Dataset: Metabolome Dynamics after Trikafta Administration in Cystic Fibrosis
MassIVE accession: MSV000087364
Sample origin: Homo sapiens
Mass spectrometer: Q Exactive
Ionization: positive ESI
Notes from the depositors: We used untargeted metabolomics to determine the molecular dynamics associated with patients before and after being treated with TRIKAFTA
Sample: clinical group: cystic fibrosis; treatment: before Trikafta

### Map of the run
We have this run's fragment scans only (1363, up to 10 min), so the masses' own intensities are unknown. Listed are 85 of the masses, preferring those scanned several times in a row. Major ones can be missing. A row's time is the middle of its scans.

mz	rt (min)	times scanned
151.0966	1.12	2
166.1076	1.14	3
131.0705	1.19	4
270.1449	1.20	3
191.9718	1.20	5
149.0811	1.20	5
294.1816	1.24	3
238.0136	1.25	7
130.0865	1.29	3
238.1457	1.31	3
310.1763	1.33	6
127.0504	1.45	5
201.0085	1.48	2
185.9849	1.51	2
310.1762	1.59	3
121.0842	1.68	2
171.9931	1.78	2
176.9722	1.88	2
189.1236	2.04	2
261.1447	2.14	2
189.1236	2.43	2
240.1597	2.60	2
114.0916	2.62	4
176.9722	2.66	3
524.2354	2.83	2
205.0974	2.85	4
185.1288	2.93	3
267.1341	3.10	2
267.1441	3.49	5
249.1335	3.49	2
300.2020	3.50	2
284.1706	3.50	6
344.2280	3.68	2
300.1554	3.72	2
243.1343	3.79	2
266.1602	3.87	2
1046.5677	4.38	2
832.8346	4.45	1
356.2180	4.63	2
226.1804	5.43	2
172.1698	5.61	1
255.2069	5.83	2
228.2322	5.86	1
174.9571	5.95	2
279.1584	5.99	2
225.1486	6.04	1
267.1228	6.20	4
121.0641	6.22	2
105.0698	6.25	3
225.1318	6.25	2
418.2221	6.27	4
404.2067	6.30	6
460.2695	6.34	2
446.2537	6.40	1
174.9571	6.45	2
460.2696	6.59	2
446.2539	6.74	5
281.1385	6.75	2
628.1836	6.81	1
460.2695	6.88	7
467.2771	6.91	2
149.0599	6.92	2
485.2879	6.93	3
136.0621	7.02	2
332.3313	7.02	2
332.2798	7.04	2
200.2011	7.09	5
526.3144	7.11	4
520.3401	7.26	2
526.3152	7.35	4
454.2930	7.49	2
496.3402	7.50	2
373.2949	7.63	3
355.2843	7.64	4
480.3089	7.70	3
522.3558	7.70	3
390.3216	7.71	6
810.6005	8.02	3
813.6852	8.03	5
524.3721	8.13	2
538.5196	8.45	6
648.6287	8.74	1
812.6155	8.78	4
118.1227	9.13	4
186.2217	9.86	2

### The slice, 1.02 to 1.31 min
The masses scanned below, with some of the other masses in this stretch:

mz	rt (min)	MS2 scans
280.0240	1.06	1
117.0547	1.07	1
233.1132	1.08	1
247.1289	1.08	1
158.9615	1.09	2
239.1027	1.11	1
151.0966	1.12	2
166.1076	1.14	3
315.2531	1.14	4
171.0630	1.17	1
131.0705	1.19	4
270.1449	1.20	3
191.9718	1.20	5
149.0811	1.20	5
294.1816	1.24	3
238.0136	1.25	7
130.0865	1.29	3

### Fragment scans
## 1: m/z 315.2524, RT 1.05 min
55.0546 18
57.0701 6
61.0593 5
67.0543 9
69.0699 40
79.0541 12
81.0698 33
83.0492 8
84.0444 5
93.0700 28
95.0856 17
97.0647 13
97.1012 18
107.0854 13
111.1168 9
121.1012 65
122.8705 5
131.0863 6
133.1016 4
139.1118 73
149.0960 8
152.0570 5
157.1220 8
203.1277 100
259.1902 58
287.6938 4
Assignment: Fragments: 203.1277 C10H19O4+, 139.1118 C9H15O+. Neutral formula C18H34O4 ([M+H]+); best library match Dibutyl sebacate, SMILES CCCCOC(=O)CCCCCCCCC(=O)OCCCC. No standard was run, so an isomer is possible. (Fatty Acyls)

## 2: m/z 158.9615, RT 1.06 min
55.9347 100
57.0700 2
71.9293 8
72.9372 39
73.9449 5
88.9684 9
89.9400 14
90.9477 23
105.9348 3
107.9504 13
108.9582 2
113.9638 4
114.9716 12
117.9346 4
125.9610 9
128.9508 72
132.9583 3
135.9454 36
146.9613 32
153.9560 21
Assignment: Reads as salt cluster ion. Estimated probability 0.80.

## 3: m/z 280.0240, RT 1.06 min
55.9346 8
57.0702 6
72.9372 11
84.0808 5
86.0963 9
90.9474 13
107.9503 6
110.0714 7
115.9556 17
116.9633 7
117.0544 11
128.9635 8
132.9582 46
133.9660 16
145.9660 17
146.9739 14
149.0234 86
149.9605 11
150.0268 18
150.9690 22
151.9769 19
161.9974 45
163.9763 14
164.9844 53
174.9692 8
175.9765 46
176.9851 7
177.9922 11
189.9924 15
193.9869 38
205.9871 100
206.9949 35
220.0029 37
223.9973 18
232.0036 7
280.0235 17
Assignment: Mass differences fit C2H4O2 to 220.0029, C6H10O4 to 133.9660. By mass alone: 117.0544 C5H9O3+, 110.0714 C5H8N3+, 57.0702 C4H9+.

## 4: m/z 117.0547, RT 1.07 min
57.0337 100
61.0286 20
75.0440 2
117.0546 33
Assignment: Mass differences fit C2H4O2 to 57.0337. C5H9O3+; most likely C5H8O3 as [M+H]+. No structure assigned. Estimated probability 0.75.

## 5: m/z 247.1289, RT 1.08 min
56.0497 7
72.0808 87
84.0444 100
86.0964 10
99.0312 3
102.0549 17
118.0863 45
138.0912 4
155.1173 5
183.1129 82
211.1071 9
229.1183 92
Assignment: Mass differences fit H2O to 229.1183, CH2O2 + H2O to 183.1129, C5H7NO3 to 118.0863. Fragment formulas: 229.1183 C10H17N2O4+, 84.0444 C4H6NO+, 72.0808 C4H10N+. Tentatively H-glu-val-oh, CC(C)C(NC(=O)C(N)CCC(=O)O)C(=O)O or a related isomer (C10H18N2O5, [M+H]+). Estimated probability 0.66. Class: Carboxylic acids and derivatives.

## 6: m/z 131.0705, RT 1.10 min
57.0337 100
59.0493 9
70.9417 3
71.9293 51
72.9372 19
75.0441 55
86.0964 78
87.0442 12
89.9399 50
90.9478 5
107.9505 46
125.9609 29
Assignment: By mass alone: 87.0442 C4H7O2+, 75.0441 C3H7O2+, 59.0493 C3H7O+, 57.0337 C3H5O+.

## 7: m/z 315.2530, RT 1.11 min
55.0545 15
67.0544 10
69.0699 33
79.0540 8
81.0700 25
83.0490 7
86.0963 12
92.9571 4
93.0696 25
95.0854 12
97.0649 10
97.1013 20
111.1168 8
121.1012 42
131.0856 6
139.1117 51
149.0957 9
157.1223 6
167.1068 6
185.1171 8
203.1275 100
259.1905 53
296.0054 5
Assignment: Losses: C4H8 (butene) to 259.1905. C18H34O4, seen as [M+H]+. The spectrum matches Dibutyl sebacate, CCCCOC(=O)CCCCCCCCC(=O)OCCCC (MSI level 2). Class: Fatty Acyls.

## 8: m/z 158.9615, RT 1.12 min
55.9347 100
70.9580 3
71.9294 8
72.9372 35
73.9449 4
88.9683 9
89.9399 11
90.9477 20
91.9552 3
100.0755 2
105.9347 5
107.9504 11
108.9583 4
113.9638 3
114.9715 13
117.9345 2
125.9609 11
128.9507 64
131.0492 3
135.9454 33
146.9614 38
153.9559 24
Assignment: Reads as salt cluster ion. Estimated probability 0.80.

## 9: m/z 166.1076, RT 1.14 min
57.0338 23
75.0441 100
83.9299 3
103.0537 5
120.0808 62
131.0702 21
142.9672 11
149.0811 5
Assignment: Assigned product ions: 149.0811 C6H13O4+, 131.0702 C6H11O3+, 75.0441 C3H7O2+, 57.0338 C3H5O+. Composition C6H16NO4+; not identified further. Estimated probability 0.99.

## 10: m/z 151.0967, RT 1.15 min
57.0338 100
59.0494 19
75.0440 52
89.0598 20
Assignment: C6H15O4+; most likely C6H14O4 as [M+H]+. No structure assigned. Estimated probability 0.91.
Candidates for C6H14O4 [M+H]+, with the chance of each:
  3-(1-hydroxyethoxy)-3-methoxypropan-1-ol, COC(CCO)OC(C)O, p=6%
  2-(1-hydroxypropan-2-yloxy)propane-1,3-diol, CC(CO)OC(CO)CO, p=4%
  not listed, p=90%

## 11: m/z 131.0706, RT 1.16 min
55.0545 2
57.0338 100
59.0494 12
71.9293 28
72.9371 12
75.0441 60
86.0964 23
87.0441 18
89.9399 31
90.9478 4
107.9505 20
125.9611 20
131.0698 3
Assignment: By mass alone: 87.0441 C4H7O2+, 75.0441 C3H7O2+, 59.0494 C3H7O+, 57.0338 C3H5O+.

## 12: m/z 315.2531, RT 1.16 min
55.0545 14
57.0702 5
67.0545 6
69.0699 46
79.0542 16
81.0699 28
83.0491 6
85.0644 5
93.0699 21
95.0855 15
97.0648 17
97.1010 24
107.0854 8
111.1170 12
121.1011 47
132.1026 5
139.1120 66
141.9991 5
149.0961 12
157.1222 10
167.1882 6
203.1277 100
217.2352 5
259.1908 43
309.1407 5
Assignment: [M+H]+ of Dibutyl sebacate (C18H34O4); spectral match. CCCCOC(=O)CCCCCCCCC(=O)OCCCC Stereochemistry is not determined. (Lipids and lipid-like molecules > Fatty Acyls)

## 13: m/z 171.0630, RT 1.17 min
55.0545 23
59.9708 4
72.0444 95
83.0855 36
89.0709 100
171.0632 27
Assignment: Best ion formula, uncertain: C6H12NaO4+.

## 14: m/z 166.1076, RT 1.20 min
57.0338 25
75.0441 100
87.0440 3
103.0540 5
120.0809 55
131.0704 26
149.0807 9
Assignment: Composition C6H16NO4+; not identified further. Estimated probability 0.99.

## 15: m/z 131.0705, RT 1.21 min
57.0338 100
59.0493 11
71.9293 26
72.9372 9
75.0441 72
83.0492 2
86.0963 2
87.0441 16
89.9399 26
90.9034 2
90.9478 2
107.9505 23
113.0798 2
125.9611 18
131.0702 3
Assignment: Assigned ions: 87.0441 C4H7O2+, 75.0441 C3H7O2+, 57.0338 C3H5O+. C6H11O3+; most likely C6H10O3 as [M+H]+. No structure assigned. Estimated probability 0.90.
Candidates for C6H10O3 [M+H]+, with the chance of each:
  Diglycidyl ether, C(OCC1CO1)C1CO1, p=34%
  3-(3-hydroxyprop-2-enoxy)prop-1-en-1-ol, OC=CCOCC=CO, p=9%
  not listed, p=57%

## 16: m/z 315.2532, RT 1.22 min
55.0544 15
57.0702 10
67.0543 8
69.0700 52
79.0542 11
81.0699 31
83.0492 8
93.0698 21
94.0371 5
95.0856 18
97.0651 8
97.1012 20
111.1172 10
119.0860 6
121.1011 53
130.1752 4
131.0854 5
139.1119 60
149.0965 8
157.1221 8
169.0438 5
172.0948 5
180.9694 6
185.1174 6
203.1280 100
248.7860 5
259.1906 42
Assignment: C18H34O4, seen as [M+H]+. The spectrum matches Dibutyl sebacate, CCCCOC(=O)CCCCCCCCC(=O)OCCCC (MSI level 2). Isomers are not excluded. Belongs to Lipids and lipid-like molecules > Fatty Acyls.

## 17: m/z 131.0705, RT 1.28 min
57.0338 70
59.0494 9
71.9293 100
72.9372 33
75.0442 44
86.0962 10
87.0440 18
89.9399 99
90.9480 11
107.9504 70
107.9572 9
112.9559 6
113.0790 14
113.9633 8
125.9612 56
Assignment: By mass alone: 87.0440 C4H7O2+, 75.0442 C3H7O2+, 59.0494 C3H7O+, 57.0338 C3H5O+.

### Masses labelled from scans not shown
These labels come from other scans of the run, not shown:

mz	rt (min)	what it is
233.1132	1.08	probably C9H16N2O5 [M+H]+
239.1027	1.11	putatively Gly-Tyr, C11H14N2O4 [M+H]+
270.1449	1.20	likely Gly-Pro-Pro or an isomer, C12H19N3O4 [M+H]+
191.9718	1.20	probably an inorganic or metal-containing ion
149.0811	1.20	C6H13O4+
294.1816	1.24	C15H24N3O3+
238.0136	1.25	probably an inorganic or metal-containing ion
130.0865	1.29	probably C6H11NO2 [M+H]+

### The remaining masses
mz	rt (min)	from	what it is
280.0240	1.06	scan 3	unlabelled
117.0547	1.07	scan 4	probably C5H8O3 [M+H]+
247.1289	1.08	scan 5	tentatively H-glu-val-oh or an isomer, C10H18N2O5 [M+H]+
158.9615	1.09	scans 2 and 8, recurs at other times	probably a salt cluster ion (perhaps background, or a peak's tail)
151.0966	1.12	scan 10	probably C6H14O4 [M+H]+
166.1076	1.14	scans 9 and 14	C6H16NO4+
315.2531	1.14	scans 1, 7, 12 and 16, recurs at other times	putatively Dibutyl sebacate, C18H34O4 [M+H]+, usually a lab contaminant (perhaps background, or a peak's tail)
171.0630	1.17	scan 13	tentatively C6H12NaO4+
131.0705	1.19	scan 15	probably C6H10O3 [M+H]+